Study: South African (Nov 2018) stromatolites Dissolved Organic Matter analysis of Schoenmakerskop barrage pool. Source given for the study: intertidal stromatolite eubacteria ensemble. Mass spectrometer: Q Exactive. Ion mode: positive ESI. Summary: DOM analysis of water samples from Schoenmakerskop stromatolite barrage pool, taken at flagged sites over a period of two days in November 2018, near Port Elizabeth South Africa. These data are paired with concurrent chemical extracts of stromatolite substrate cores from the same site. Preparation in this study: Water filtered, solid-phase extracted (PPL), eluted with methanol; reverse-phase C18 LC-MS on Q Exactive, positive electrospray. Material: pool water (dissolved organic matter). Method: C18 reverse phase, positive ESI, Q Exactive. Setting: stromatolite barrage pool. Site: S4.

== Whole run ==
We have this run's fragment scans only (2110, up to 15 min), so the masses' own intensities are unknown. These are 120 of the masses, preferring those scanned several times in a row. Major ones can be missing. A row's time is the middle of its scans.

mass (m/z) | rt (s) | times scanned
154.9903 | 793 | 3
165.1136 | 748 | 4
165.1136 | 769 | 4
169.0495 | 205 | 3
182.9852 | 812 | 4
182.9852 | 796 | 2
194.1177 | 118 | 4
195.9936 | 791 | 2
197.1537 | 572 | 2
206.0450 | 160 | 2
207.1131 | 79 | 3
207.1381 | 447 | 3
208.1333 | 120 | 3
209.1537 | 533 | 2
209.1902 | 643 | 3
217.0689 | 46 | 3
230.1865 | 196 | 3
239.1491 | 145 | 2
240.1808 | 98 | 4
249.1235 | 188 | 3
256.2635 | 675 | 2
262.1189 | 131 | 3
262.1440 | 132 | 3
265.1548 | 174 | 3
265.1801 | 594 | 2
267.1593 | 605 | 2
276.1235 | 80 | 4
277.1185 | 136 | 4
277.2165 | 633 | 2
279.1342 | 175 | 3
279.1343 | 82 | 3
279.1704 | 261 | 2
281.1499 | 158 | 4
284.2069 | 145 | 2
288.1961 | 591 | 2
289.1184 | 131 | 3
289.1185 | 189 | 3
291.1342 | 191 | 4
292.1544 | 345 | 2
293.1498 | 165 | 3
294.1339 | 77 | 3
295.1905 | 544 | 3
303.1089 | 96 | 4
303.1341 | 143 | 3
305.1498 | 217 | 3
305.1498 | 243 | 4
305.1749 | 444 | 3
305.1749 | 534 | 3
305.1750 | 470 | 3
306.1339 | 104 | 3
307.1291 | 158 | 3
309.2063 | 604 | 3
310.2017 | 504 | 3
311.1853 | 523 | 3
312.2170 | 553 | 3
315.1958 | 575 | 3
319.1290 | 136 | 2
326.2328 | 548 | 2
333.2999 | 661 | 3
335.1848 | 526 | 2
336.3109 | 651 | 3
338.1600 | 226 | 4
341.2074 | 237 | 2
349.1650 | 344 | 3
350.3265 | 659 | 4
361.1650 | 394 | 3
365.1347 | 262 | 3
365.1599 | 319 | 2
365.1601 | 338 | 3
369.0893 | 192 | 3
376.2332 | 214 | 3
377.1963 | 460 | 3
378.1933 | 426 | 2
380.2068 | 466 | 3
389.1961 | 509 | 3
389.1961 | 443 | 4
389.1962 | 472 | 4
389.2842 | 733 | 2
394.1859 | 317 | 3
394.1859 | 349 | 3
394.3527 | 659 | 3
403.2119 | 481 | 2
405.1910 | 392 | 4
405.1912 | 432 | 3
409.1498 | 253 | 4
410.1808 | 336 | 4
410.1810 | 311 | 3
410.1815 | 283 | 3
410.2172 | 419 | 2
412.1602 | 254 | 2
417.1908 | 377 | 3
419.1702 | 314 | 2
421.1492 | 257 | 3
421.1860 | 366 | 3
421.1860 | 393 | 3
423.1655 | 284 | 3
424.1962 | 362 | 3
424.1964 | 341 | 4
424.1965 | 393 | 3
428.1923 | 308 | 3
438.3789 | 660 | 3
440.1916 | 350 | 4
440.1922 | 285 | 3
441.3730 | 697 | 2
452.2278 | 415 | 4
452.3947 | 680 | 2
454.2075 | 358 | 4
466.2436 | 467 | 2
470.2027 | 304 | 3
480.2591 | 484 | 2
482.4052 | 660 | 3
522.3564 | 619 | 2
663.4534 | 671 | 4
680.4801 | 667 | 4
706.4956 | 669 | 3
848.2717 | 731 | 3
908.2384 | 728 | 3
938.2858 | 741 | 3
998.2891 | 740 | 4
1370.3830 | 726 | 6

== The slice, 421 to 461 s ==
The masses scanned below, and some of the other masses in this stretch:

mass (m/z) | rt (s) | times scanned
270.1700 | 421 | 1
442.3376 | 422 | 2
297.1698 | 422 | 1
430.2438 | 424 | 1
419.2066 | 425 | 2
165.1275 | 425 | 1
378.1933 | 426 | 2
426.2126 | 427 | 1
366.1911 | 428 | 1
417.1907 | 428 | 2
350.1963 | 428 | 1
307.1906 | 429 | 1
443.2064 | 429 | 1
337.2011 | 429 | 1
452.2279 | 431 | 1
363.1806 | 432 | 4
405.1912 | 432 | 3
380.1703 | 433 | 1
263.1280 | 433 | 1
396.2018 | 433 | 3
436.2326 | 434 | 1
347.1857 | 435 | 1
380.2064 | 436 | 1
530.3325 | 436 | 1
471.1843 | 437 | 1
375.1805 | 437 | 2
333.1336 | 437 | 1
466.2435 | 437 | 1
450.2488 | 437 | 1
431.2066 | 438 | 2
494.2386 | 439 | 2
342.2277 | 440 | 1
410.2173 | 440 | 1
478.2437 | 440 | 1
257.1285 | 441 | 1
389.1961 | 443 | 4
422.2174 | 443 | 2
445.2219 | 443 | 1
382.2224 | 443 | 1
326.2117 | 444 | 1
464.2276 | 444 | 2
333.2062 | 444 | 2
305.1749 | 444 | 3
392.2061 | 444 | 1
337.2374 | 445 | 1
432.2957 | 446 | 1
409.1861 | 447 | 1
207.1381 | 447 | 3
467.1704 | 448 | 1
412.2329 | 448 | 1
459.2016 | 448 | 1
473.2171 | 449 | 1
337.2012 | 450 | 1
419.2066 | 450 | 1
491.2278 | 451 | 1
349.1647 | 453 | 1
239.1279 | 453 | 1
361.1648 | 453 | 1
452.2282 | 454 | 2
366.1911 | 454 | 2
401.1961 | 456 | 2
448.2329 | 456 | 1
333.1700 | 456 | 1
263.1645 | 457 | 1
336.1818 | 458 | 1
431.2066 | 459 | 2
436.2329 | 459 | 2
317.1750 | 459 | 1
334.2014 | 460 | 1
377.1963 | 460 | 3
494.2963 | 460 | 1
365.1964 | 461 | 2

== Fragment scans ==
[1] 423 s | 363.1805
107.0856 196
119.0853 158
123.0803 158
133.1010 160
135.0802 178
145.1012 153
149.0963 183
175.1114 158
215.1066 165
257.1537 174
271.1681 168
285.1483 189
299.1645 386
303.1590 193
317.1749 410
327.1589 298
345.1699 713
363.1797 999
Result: The ion is C20H27O6+.
Peak formulas, by exact mass:
107.0856 = C8H11+
119.0853 = C9H11+
145.1012 = C11H13+
149.0963 = C10H13O+
175.1114 = C12H15O+ loss of C8H12O5
215.1066 = C14H15O2+ loss of C6H12O4
257.1537 = C17H21O2+ loss of C3H6O4
285.1483 = C18H21O3+ loss of C2H6O3
299.1645 = C19H23O3+ loss of CH2O2 + H2O
303.1590 = C18H23O4+ loss of C2H4O2
317.1749 = C19H25O4+ loss of CH2O2
327.1589 = C20H23O4+ loss of 2 H2O
345.1699 = C20H25O5+ loss of H2O
363.1797 = C20H27O6+ precursor

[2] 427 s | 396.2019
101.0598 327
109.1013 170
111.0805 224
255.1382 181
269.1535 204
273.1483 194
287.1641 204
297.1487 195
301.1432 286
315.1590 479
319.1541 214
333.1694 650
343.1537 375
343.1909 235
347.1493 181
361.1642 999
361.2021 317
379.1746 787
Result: C20H30NO7+; most likely C20H26O7 as [M+NH4]+. No structure assigned.
Peak formulas, by exact mass:
101.0598 = C5H9O2+
109.1013 = C8H13+
111.0805 = C7H11O+
255.1382 = C17H19O2+
269.1535 = C18H21O2+
273.1483 = C17H21O3+ loss of C3H9NO4
287.1641 = C18H23O3+ loss of C2H7NO4
297.1487 = C19H21O3+
301.1432 = C18H21O4+
315.1590 = C19H23O4+
319.1541 = C18H23O5+ loss of C2H7NO2
333.1694 = C19H25O5+ loss of CH5NO2
343.1537 = C20H23O5+ loss of 2 H2O + NH3
347.1493 = C19H23O6+
361.1642 = C20H25O6+ loss of H2O + NH3
379.1746 = C20H27O7+ loss of NH3

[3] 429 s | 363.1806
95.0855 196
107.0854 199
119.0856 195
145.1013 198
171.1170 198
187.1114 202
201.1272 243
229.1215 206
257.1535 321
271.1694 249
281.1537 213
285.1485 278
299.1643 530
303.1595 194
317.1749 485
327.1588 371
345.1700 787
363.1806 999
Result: The ion is C20H27O6+.
Peak formulas, by exact mass:
95.0855 = C7H11+
107.0854 = C8H11+
119.0856 = C9H11+
145.1013 = C11H13+
171.1170 = C13H15+ loss of C7H12O6
187.1114 = C13H15O+ loss of C7H12O5
201.1272 = C14H17O+ loss of C6H10O5
229.1215 = C15H17O2+ loss of C5H10O4
257.1535 = C17H21O2+ loss of C3H6O4
271.1694 = C18H23O2+ loss of C2H4O4
281.1537 = C19H21O2+
285.1485 = C18H21O3+ loss of C2H6O3
299.1643 = C19H23O3+ loss of CH2O2 + H2O
303.1595 = C18H23O4+ loss of C2H4O2
317.1749 = C19H25O4+ loss of CH2O2
327.1588 = C20H23O4+ loss of 2 H2O
345.1700 = C20H25O5+ loss of H2O
363.1806 = C20H27O6+ precursor

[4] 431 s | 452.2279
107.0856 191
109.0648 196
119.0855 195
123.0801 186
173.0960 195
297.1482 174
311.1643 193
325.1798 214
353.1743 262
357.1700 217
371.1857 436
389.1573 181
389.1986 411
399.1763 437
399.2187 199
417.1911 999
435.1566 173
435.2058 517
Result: C23H34NO8+; most likely C23H30O8 as [M+NH4]+. No structure assigned.
Peak formulas, by exact mass:
107.0856 = C8H11+
109.0648 = C7H9O+
119.0855 = C9H11+
173.0960 = C12H13O+
311.1643 = C20H23O3+
325.1798 = C21H25O3+
353.1743 = C22H25O4+
357.1700 = C21H25O5+
371.1857 = C22H27O5+
417.1911 = C23H29O7+ loss of H2O + NH3

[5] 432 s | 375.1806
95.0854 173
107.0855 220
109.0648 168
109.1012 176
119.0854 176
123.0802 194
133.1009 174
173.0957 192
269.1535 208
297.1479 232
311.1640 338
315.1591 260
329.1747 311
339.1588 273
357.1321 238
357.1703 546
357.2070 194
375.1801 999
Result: The ion is C21H27O6+.
Peak formulas, by exact mass:
95.0854 = C7H11+
107.0855 = C8H11+
109.0648 = C7H9O+
109.1012 = C8H13+
119.0854 = C9H11+
173.0957 = C12H13O+
269.1535 = C18H21O2+ loss of C3H6O4
297.1479 = C19H21O3+ loss of C2H6O3
311.1640 = C20H23O3+ loss of CH2O2 + H2O
315.1591 = C19H23O4+ loss of C2H4O2
329.1747 = C20H25O4+ loss of CH2O2
339.1588 = C21H23O4+ loss of 2 H2O
357.1703 = C21H25O5+ loss of H2O
375.1801 = C21H27O6+ precursor

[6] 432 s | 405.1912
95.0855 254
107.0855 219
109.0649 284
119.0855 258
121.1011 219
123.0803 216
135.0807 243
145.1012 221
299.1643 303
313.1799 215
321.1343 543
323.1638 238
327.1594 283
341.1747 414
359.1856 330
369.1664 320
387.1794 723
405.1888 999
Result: The ion is C22H29O7+.
Peak formulas, by exact mass:
95.0855 = C7H11+
107.0855 = C8H11+
109.0649 = C7H9O+
119.0855 = C9H11+
145.1012 = C11H13+
299.1643 = C19H23O3+ loss of C3H6O4
313.1799 = C20H25O3+ loss of C2H4O4
321.1343 = C17H21O6+ loss of C5H8O
323.1638 = C21H23O3+
327.1594 = C20H23O4+ loss of C2H6O3
341.1747 = C21H25O4+ loss of CH2O2 + H2O
359.1856 = C21H27O5+ loss of CH2O2
387.1794 = C22H27O6+ loss of H2O
405.1888 = C22H29O7+ precursor

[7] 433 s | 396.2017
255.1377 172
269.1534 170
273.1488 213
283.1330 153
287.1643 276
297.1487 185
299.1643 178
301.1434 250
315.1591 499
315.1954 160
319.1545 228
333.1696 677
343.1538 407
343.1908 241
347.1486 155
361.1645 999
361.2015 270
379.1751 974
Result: C20H30NO7+; most likely C20H26O7 as [M+NH4]+. No structure assigned.
Peak formulas, by exact mass:
255.1377 = C17H19O2+
269.1534 = C18H21O2+
273.1488 = C17H21O3+ loss of C3H9NO4
283.1330 = C18H19O3+
287.1643 = C18H23O3+ loss of C2H7NO4
297.1487 = C19H21O3+
299.1643 = C19H23O3+
301.1434 = C18H21O4+
315.1591 = C19H23O4+
319.1545 = C18H23O5+ loss of C2H7NO2
333.1696 = C19H25O5+ loss of CH5NO2
343.1538 = C20H23O5+ loss of 2 H2O + NH3
347.1486 = C19H23O6+
361.1645 = C20H25O6+ loss of H2O + NH3
379.1751 = C20H27O7+ loss of NH3

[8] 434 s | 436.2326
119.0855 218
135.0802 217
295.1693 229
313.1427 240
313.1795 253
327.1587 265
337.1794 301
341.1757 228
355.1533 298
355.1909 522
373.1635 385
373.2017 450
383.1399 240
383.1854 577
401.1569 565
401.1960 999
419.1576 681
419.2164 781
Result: C23H34NO7+; most likely C23H30O7 as [M+NH4]+. No structure assigned.
Peak formulas, by exact mass:
119.0855 = C9H11+
295.1693 = C20H23O2+
313.1795 = C20H25O3+ loss of C3H9NO4
327.1587 = C20H23O4+
337.1794 = C22H25O3+
341.1757 = C21H25O4+
355.1533 = C21H23O5+
355.1909 = C22H27O4+
373.1635 = C21H25O6+
373.2017 = C22H29O5+ loss of CH5NO2
383.1854 = C23H27O5+ loss of 2 H2O + NH3
401.1960 = C23H29O6+ loss of H2O + NH3

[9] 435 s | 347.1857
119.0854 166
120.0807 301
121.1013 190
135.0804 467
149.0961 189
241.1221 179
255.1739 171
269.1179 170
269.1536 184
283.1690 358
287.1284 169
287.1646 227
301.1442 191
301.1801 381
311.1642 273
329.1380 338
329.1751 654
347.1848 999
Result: Precursor ion composition C20H27O5+; no structure assigned.
Peak formulas, by exact mass:
119.0854 = C9H11+
149.0961 = C10H13O+ loss of C10H14O4
241.1221 = C16H17O2+ loss of C4H10O3
255.1739 = C18H23O+ loss of C2H4O4
269.1179 = C17H17O3+
269.1536 = C18H21O2+ loss of C2H6O3
283.1690 = C19H23O2+ loss of CH2O2 + H2O
287.1284 = C17H19O4+ loss of C3H8O
287.1646 = C18H23O3+ loss of C2H4O2
301.1442 = C18H21O4+ loss of C2H6O
301.1801 = C19H25O3+ loss of CH2O2
311.1642 = C20H23O3+ loss of 2 H2O
329.1751 = C20H25O4+ loss of H2O
347.1848 = C20H27O5+ precursor

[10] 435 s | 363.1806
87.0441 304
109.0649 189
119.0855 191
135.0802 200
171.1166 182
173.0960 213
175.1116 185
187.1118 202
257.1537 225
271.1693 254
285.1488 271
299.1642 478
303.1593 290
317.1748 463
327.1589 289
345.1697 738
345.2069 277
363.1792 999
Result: The ion is C20H27O6+.
Peak formulas, by exact mass:
87.0441 = C4H7O2+
109.0649 = C7H9O+
119.0855 = C9H11+
171.1166 = C13H15+ loss of C7H12O6
173.0960 = C12H13O+ loss of C8H14O5
175.1116 = C12H15O+ loss of C8H12O5
187.1118 = C13H15O+ loss of C7H12O5
257.1537 = C17H21O2+ loss of C3H6O4
271.1693 = C18H23O2+ loss of C2H4O4
285.1488 = C18H21O3+ loss of C2H6O3
299.1642 = C19H23O3+ loss of CH2O2 + H2O
303.1593 = C18H23O4+ loss of C2H4O2
317.1748 = C19H25O4+ loss of CH2O2
327.1589 = C20H23O4+ loss of 2 H2O
345.1697 = C20H25O5+ loss of H2O
363.1792 = C20H27O6+ precursor

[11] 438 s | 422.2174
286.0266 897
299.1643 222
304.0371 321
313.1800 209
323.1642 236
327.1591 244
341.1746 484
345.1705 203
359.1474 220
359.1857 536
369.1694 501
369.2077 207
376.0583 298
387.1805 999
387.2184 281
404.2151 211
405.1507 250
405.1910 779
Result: C22H32NO7+; most likely C22H28O7 as [M+NH4]+. No structure assigned.
Peak formulas, by exact mass:
299.1643 = C19H23O3+ loss of C3H9NO4
313.1800 = C20H25O3+ loss of C2H7NO4
323.1642 = C21H23O3+
327.1591 = C20H23O4+
341.1746 = C21H25O4+
345.1705 = C20H25O5+ loss of C2H7NO2
359.1857 = C21H27O5+ loss of CH5NO2
369.1694 = C22H25O5+ loss of 2 H2O + NH3
387.1805 = C22H27O6+ loss of H2O + NH3
405.1910 = C22H29O7+ loss of NH3

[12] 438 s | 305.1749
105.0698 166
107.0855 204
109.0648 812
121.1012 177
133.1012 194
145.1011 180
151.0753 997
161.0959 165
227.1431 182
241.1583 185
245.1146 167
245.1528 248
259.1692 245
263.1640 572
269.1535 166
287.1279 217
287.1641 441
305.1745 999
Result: The ion is C18H25O4+.
Peak formulas, by exact mass:
105.0698 = C8H9+
107.0855 = C8H11+ loss of C10H14O4
109.0648 = C7H9O+ loss of C11H16O3
145.1011 = C11H13+ loss of C7H12O4
151.0753 = C9H11O2+ loss of C9H14O2
161.0959 = C11H13O+ loss of C7H12O3
227.1431 = C16H19O+ loss of C2H6O3
241.1583 = C17H21O+ loss of CH2O2 + H2O
245.1528 = C16H21O2+ loss of C2H4O2
259.1692 = C17H23O2+ loss of CH2O2
263.1640 = C16H23O3+ loss of C2H2O
269.1535 = C18H21O2+ loss of 2 H2O
287.1641 = C18H23O3+ loss of H2O
305.1745 = C18H25O4+ precursor

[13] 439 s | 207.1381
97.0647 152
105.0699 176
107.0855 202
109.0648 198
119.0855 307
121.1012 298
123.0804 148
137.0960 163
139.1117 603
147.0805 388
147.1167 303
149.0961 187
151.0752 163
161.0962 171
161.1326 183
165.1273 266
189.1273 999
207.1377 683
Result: The ion is C13H19O2+. May be an in-source fragment.
Peak formulas, by exact mass:
97.0647 = C6H9O+ loss of C7H10O
105.0699 = C8H9+ loss of C5H10O2
107.0855 = C8H11+ loss of C5H8O2
109.0648 = C7H9O+ loss of C6H10O
119.0855 = C9H11+ loss of C4H8O2
137.0960 = C9H13O+ loss of C4H6O
139.1117 = C9H15O+ loss of C4H4O
147.0805 = C10H11O+ loss of C3H8O
147.1167 = C11H15+ loss of C2H4O2
149.0961 = C10H13O+ loss of C3H6O
151.0752 = C9H11O2+ loss of C4H8
161.0962 = C11H13O+ loss of C2H6O
161.1326 = C12H17+ loss of CH2O2
165.1273 = C11H17O+ loss of C2H2O
189.1273 = C13H17O+ loss of H2O
207.1377 = C13H19O2+ precursor

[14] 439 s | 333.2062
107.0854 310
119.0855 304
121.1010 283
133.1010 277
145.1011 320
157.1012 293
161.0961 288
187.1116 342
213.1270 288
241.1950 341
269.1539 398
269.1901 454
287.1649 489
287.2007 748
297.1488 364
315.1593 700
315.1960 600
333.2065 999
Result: The ion is C20H29O4+.
Peak formulas, by exact mass:
107.0854 = C8H11+
119.0855 = C9H11+
145.1011 = C11H13+ loss of C9H16O4
157.1012 = C12H13+ loss of C8H16O4
161.0961 = C11H13O+ loss of C9H16O3
187.1116 = C13H15O+ loss of C7H14O3
213.1270 = C15H17O+ loss of C5H12O3
241.1950 = C18H25+ loss of C2H4O4
269.1539 = C18H21O2+
269.1901 = C19H25O+ loss of CH2O2 + H2O
287.1649 = C18H23O3+ loss of C2H6O
287.2007 = C19H27O2+ loss of CH2O2
315.1960 = C20H27O3+ loss of H2O
333.2065 = C20H29O4+ precursor

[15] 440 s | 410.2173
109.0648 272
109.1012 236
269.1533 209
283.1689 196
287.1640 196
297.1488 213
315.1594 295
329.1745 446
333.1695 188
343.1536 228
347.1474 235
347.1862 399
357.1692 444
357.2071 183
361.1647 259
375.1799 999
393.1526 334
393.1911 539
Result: C21H32NO7+; most likely C21H28O7 as [M+NH4]+. No structure assigned.
Peak formulas, by exact mass:
109.0648 = C7H9O+
109.1012 = C8H13+
269.1533 = C18H21O2+
283.1689 = C19H23O2+
287.1640 = C18H23O3+ loss of C3H9NO4
297.1488 = C19H21O3+
315.1594 = C19H23O4+
329.1745 = C20H25O4+
333.1695 = C19H25O5+ loss of C2H7NO2
343.1536 = C20H23O5+
347.1862 = C20H27O5+ loss of CH5NO2
357.1692 = C21H25O5+ loss of 2 H2O + NH3
361.1647 = C20H25O6+
375.1799 = C21H27O6+ loss of H2O + NH3
393.1911 = C21H29O7+ loss of NH3

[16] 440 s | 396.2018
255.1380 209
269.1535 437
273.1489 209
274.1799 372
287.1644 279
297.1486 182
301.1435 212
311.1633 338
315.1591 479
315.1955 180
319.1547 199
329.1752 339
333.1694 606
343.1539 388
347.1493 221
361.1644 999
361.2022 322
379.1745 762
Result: The ion is C20H30NO7+.
Peak formulas, by exact mass:
255.1380 = C17H19O2+
269.1535 = C18H21O2+
273.1489 = C17H21O3+ loss of C3H9NO4
274.1799 = C17H24NO2+ loss of C3H6O5
287.1644 = C18H23O3+ loss of C2H7NO4
297.1486 = C19H21O3+
301.1435 = C18H21O4+
315.1591 = C19H23O4+
319.1547 = C18H23O5+ loss of C2H7NO2
333.1694 = C19H25O5+ loss of CH5NO2
343.1539 = C20H23O5+ loss of 2 H2O + NH3
347.1493 = C19H23O6+
361.1644 = C20H25O6+ loss of H2O + NH3
379.1745 = C20H27O7+ loss of NH3

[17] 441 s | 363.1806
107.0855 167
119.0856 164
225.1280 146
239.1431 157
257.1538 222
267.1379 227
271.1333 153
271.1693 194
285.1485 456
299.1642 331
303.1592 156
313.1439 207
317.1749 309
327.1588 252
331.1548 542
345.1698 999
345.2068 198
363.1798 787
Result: C20H27O6+; most likely C20H26O6 as [M+H]+. No structure assigned.
Peak formulas, by exact mass:
107.0855 = C8H11+
119.0856 = C9H11+
225.1280 = C16H17O+ loss of C4H10O5
239.1431 = C17H19O+ loss of C3H8O5
257.1538 = C17H21O2+ loss of C3H6O4
267.1379 = C18H19O2+
271.1333 = C17H19O3+ loss of C3H8O3
271.1693 = C18H23O2+ loss of C2H4O4
285.1485 = C18H21O3+ loss of C2H6O3
299.1642 = C19H23O3+ loss of CH2O2 + H2O
303.1592 = C18H23O4+ loss of C2H4O2
313.1439 = C19H21O4+
317.1749 = C19H25O4+ loss of CH2O2
327.1588 = C20H23O4+ loss of 2 H2O
331.1548 = C19H23O5+ loss of CH4O
345.1698 = C20H25O5+ loss of H2O
363.1798 = C20H27O6+ precursor

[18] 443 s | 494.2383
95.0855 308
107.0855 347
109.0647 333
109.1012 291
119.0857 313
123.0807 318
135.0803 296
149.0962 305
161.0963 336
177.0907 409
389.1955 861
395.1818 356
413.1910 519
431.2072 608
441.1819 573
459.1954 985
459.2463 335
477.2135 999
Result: C25H36NO9+; most likely C25H32O9 as [M+NH4]+. No structure assigned.
Peak formulas, by exact mass:
95.0855 = C7H11+
107.0855 = C8H11+
109.0647 = C7H9O+
109.1012 = C8H13+
119.0857 = C9H11+
149.0962 = C10H13O+
161.0963 = C11H13O+
177.0907 = C11H13O2+
389.1955 = C22H29O6+ loss of C3H7NO3
431.2072 = C24H31O7+ loss of CH5NO2
477.2135 = C25H33O9+ loss of NH3

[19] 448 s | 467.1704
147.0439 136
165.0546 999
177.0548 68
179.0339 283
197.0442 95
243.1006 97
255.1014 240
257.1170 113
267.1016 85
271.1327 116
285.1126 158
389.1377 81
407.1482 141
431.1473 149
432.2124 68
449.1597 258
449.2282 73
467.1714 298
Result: The ion is C26H27O8+.
Peak formulas, by exact mass:
147.0439 = C9H7O2+
165.0546 = C9H9O3+
177.0548 = C10H9O3+
179.0339 = C9H7O4+
197.0442 = C9H9O5+
243.1006 = C15H15O3+
255.1014 = C16H15O3+
257.1170 = C16H17O3+
267.1016 = C17H15O3+
271.1327 = C17H19O3+ loss of C9H8O5
285.1126 = C17H17O4+ loss of C9H10O4
389.1377 = C24H21O5+ loss of C2H6O3
407.1482 = C24H23O6+ loss of C2H4O2
449.1597 = C26H25O7+ loss of H2O
467.1714 = C26H27O8+ precursor

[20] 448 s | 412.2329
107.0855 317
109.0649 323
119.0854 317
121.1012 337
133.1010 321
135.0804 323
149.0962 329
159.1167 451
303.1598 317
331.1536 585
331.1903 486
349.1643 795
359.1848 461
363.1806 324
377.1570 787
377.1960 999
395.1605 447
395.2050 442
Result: The ion is C21H34NO7+.
Peak formulas, by exact mass:
107.0855 = C8H11+
109.0649 = C7H9O+
119.0854 = C9H11+
149.0962 = C10H13O+
159.1167 = C12H15+
303.1598 = C18H23O4+
331.1536 = C19H23O5+
331.1903 = C20H27O4+
349.1643 = C19H25O6+
359.1848 = C21H27O5+ loss of 2 H2O + NH3
363.1806 = C20H27O6+
377.1960 = C21H29O6+ loss of H2O + NH3
395.2050 = C21H31O7+ loss of NH3

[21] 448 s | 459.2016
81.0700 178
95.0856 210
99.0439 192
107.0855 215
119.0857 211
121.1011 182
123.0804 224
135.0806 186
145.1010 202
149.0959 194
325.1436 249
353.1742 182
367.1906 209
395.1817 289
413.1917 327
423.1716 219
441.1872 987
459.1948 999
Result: Fragments with one fitting formula: 149.0959 C10H13O+, 145.1010 C11H13+, 119.0857 C9H11+, 107.0855 C8H11+, 99.0439 C5H7O2+, 95.0856 C7H11+, 81.0700 C6H9+. No formula scored well. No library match.

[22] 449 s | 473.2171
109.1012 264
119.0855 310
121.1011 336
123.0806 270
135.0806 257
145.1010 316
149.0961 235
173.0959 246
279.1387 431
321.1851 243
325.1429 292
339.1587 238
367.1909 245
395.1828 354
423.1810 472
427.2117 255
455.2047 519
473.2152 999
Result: The ion is C26H33O8+.
Peak formulas, by exact mass:
109.1012 = C8H13+
119.0855 = C9H11+
145.1010 = C11H13+
149.0961 = C10H13O+
173.0959 = C12H13O+
279.1387 = C19H19O2+ loss of C7H14O6
321.1851 = C22H25O2+ loss of C4H8O6
325.1429 = C20H21O4+ loss of C6H12O4
339.1587 = C21H23O4+ loss of C5H10O4
367.1909 = C23H27O4+ loss of C3H6O4
423.1810 = C25H27O6+
427.2117 = C25H31O6+ loss of CH2O2
473.2152 = C26H33O8+ precursor

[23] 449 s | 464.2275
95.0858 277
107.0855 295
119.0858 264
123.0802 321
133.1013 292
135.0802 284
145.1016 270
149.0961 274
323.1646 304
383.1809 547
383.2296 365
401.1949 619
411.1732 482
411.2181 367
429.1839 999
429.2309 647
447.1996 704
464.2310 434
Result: C24H34NO8+; most likely C24H30O8 as [M+NH4]+. No structure assigned.
Peak formulas, by exact mass:
95.0858 = C7H11+
107.0855 = C8H11+
119.0858 = C9H11+
145.1016 = C11H13+
149.0961 = C10H13O+
323.1646 = C21H23O3+
401.1949 = C23H29O6+ loss of CH5NO2
464.2310 = C24H34NO8+ precursor

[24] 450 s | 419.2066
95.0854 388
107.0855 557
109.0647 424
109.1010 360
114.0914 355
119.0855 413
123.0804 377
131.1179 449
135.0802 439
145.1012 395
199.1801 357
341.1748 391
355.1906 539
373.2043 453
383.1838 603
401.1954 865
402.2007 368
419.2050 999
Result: C23H31O7+; most likely C23H30O7 as [M+H]+. No structure assigned.
Peak formulas, by exact mass:
95.0854 = C7H11+
107.0855 = C8H11+
109.0647 = C7H9O+
109.1010 = C8H13+
119.0855 = C9H11+
145.1012 = C11H13+
341.1748 = C21H25O4+ loss of C2H6O3
355.1906 = C22H27O4+ loss of CH2O2 + H2O
401.1954 = C23H29O6+ loss of H2O
419.2050 = C23H31O7+ precursor

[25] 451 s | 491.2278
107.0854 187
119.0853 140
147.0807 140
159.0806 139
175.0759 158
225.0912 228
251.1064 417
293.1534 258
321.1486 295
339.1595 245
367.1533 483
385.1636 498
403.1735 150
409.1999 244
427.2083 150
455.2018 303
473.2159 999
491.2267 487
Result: The ion is C26H35O9+.
Peak formulas, by exact mass:
107.0854 = C8H11+
119.0853 = C9H11+
147.0807 = C10H11O+
159.0806 = C11H11O+
175.0759 = C11H11O2+
225.0912 = C15H13O2+
251.1064 = C17H15O2+
293.1534 = C20H21O2+ loss of C6H14O7
339.1595 = C21H23O4+ loss of C5H12O5
385.1636 = C22H25O6+ loss of C4H10O3
409.1999 = C25H29O5+
473.2159 = C26H33O8+ loss of H2O
491.2267 = C26H35O9+ precursor

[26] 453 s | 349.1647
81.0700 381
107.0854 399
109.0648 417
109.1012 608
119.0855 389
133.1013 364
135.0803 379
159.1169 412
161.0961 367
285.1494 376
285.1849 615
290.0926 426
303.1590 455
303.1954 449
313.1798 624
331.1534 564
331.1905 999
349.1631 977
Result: The ion is C19H25O6+.
Peak formulas, by exact mass:
81.0700 = C6H9+
107.0854 = C8H11+
109.0648 = C7H9O+
109.1012 = C8H13+
119.0855 = C9H11+
159.1169 = C12H15+ loss of C7H10O6
161.0961 = C11H13O+ loss of C8H12O5
285.1494 = C18H21O3+ loss of CH2O2 + H2O
303.1590 = C18H23O4+ loss of CH2O2
331.1534 = C19H23O5+ loss of H2O
349.1631 = C19H25O6+ precursor

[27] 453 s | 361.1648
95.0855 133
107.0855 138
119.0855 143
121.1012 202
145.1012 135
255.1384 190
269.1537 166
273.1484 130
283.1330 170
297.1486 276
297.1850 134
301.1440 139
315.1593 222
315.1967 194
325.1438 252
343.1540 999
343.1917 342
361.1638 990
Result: C20H25O6+; most likely C20H24O6 as [M+H]+. No structure assigned.
Peak formulas, by exact mass:
95.0855 = C7H11+
107.0855 = C8H11+
119.0855 = C9H11+
145.1012 = C11H13+
255.1384 = C17H19O2+ loss of C3H6O4
269.1537 = C18H21O2+ loss of C2H4O4
273.1484 = C17H21O3+ loss of C3H4O3
283.1330 = C18H19O3+ loss of C2H6O3
297.1486 = C19H21O3+ loss of CH2O2 + H2O
301.1440 = C18H21O4+ loss of C2H4O2
315.1593 = C19H23O4+ loss of CH2O2
325.1438 = C20H21O4+ loss of 2 H2O
343.1540 = C20H23O5+ loss of H2O
361.1638 = C20H25O6+ precursor

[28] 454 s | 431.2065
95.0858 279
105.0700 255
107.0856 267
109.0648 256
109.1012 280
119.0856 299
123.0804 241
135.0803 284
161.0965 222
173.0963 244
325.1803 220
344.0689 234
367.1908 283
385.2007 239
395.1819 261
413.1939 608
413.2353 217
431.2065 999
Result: C24H31O7+; most likely C24H30O7 as [M+H]+. No structure assigned.
Peak formulas, by exact mass:
95.0858 = C7H11+
105.0700 = C8H9+
107.0856 = C8H11+
109.0648 = C7H9O+
109.1012 = C8H13+
119.0856 = C9H11+
161.0965 = C11H13O+
173.0963 = C12H13O+
325.1803 = C21H25O3+ loss of C3H6O4
367.1908 = C23H27O4+ loss of CH2O2 + H2O
385.2007 = C23H29O5+ loss of CH2O2
431.2065 = C24H31O7+ precursor
Candidates for C24H30O7 [M+H]+, with the chance of each:
Terretonin C, C=C1CC2(O)C3(C)CCC(=O)C(C)(C)C3=C(O)C(=O)C2(C)C2C(=O)OC(C)C(=O)C12C, p=31%
CC1OC2OC(=O)C3(C)CC4C(C)C5=C(CC(=O)C4(C)C(C1=O)C23)C(C)(C)OC(=O)C5 (in silico), p=5%
C=C1CC2C3(C)C(=C(O)C(=O)C2(C)C2C(=O)OC(C)C(=O)C12C)C(C)(C)C(=O)CC3O (in silico), p=3%
something else, p=61%

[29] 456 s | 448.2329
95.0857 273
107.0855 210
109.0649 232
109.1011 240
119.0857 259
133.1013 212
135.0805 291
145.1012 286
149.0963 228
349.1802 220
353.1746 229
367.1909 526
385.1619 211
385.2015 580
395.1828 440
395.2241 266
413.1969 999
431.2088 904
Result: Appears at about the same time as scan 28, and together they fit one molecule, C24H30O7, as [M+H]+ there and [M+NH4]+ here. So this ion is probably C24H34NO7+.
Peak formulas, by exact mass:
95.0857 = C7H11+
107.0855 = C8H11+
109.0649 = C7H9O+
109.1011 = C8H13+
119.0857 = C9H11+
145.1012 = C11H13+
149.0963 = C10H13O+
349.1802 = C23H25O3+
353.1746 = C22H25O4+
367.1909 = C23H27O4+
385.2015 = C23H29O5+ loss of CH5NO2
413.1969 = C24H29O6+ loss of H2O + NH3

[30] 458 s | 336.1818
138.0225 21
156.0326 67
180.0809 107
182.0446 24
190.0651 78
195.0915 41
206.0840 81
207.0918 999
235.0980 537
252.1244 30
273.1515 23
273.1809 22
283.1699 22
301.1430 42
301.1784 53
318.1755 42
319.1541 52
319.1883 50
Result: Likely N-[[4-[2-(2H-tetrazol-5-yl)phenyl]phenyl]methyl]pentanamide, CCCCC(=O)NCc1ccc(-c2ccccc2-c2nn[nH]n2)cc1 (C19H21N5O, [M+H]+). Likely class: Benzene and substituted derivatives.
Peak formulas, by exact mass:
180.0809 = C13H10N+ loss of C6H12N4O
190.0651 = C14H8N+ loss of C5H14N4O
195.0915 = C13H11N2+ loss of C6H11N3O
207.0918 = C14H11N2+ loss of C5H11N3O
235.0980 = C14H11N4+ (*Cc1ccc(-c2ccccc2-c2nn[nH]n2)cc1)
319.1541 = C19H19N4O+ loss of NH3
Candidates for C19H21N5O [M+H]+, with the chance of each:
N-[[4-[2-(2H-tetrazol-5-yl)phenyl]phenyl]methyl]pentanamide, CCCCC(=O)NCc1ccc(-c2ccccc2-c2nn[nH]n2)cc1, p=72%
something else, p=28%

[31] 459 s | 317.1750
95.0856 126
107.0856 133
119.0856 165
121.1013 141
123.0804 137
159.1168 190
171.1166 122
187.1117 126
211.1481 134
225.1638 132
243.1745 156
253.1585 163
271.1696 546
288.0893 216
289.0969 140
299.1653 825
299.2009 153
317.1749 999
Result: The ion is C19H25O4+.
Peak formulas, by exact mass:
95.0856 = C7H11+
107.0856 = C8H11+
119.0856 = C9H11+ loss of C10H14O4
159.1168 = C12H15+ loss of C7H10O4
171.1166 = C13H15+ loss of C6H10O4
187.1117 = C13H15O+ loss of C6H10O3
211.1481 = C16H19+ loss of C3H6O4
225.1638 = C17H21+ loss of C2H4O4
243.1745 = C17H23O+ loss of C2H2O3
253.1585 = C18H21O+ loss of CH2O2 + H2O
271.1696 = C18H23O2+ loss of CH2O2
317.1749 = C19H25O4+ precursor

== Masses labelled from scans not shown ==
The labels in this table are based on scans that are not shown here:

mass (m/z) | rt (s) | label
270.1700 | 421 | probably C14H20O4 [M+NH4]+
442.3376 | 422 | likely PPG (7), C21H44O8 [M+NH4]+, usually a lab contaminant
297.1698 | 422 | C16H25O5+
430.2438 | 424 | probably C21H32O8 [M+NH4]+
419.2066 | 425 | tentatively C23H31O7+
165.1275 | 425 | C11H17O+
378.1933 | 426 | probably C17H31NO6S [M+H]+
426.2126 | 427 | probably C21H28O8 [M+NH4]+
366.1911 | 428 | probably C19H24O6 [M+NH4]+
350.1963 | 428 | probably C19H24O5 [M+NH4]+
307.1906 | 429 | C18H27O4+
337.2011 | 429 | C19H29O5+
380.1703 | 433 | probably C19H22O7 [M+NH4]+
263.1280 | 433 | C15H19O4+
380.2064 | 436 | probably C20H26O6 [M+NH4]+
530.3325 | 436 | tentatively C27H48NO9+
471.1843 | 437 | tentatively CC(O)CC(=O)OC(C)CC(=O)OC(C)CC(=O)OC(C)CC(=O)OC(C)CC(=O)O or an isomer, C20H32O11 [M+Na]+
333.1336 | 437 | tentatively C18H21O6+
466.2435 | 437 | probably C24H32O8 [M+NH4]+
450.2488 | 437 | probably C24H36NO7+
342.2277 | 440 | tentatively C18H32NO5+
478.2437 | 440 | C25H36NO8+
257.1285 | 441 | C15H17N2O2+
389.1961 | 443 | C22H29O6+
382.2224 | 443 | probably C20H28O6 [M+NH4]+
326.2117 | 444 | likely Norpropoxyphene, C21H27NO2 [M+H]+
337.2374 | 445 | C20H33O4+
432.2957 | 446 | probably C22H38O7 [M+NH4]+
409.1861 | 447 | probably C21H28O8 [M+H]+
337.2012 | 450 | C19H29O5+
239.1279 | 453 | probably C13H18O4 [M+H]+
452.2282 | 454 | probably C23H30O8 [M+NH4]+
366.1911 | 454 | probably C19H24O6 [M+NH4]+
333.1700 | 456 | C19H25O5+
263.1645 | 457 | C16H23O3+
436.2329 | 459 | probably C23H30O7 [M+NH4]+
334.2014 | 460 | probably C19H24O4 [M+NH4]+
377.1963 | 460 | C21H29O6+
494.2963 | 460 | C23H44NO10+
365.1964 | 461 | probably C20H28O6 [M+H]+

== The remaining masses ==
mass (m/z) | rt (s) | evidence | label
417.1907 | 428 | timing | probably [M+H-H2O]+ of the molecule that gives 452.2279 (C23H30O8)
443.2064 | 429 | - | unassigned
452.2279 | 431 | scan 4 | probably C23H30O8 [M+NH4]+
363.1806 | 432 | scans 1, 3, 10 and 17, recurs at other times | probably C20H26O6 [M+H]+ (perhaps background, or a peak's tail)
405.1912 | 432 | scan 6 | C22H29O7+
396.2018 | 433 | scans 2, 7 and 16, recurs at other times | probably C20H26O7 [M+NH4]+ (perhaps background, or a peak's tail)
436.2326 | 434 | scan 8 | probably C23H30O7 [M+NH4]+
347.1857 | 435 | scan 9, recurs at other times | C20H27O5+ (perhaps background, or a peak's tail)
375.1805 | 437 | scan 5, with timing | probably [M+H-H2O]+ of the molecule that gives 410.2173 (C21H28O7)
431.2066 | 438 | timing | probably [M+H-H2O]+ of the molecule that gives 466.2435 (C24H32O8)
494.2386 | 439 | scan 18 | probably C25H32O9 [M+NH4]+
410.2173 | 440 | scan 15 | probably C21H28O7 [M+NH4]+
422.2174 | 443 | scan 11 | probably C22H28O7 [M+NH4]+
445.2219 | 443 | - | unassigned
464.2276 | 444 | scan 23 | probably C24H30O8 [M+NH4]+
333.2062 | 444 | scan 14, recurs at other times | C20H29O4+ (perhaps background, or a peak's tail)
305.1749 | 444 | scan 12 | C18H25O4+
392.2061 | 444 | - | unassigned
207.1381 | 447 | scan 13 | C13H19O2+
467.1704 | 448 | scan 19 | C26H27O8+
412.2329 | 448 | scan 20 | C21H34NO7+
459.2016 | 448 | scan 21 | unassigned
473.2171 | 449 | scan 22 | C26H33O8+
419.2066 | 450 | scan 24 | probably C23H30O7 [M+H]+
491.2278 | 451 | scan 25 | C26H35O9+
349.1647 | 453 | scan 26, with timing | probably [M+H]+ of the molecule that gives 366.1911 (C19H24O6)
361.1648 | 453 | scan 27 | probably C20H24O6 [M+H]+
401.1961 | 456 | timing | probably [M+H-H2O]+ of the molecule that gives 436.2329 (C23H30O7)
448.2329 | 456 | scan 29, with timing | probably [M+NH4]+ of the molecule that gives 431.2066 (C24H30O7)
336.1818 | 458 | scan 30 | likely N-[[4-[2-(2H-tetrazol-5-yl)phenyl]phenyl]methyl]pentanamide, C19H21N5O [M+H]+
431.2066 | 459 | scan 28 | probably C24H30O7 [M+H]+
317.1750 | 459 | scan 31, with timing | probably [M+H]+ of the molecule that gives 334.2014 (C19H24O4)

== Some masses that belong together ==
- At 431 s, 2 masses probably come from one molecule, C23H30O8: 452.2279 [M+NH4]+ and 417.1907 [M+H-H2O]+.
- At 437 s, 2 masses probably come from one molecule, C24H32O8: 466.2435 [M+NH4]+ and 431.2066 [M+H-H2O]+.
- At 440 s, 2 masses probably come from one molecule, C21H28O7: 410.2173 [M+NH4]+ and 375.1805 [M+H-H2O]+.
- At 454 s, 2 masses probably come from one molecule, C19H24O6: 366.1911 [M+NH4]+ and 349.1647 [M+H]+.
- At 459 s, 2 masses probably come from one molecule, C24H30O7: 431.2066 [M+H]+ and 448.2329 [M+NH4]+.
- At 459 s, 2 masses probably come from one molecule, C23H30O7: 436.2329 [M+NH4]+ and 401.1961 [M+H-H2O]+.
- At 460 s, 2 masses probably come from one molecule, C19H24O4: 334.2014 [M+NH4]+ and 317.1750 [M+H]+.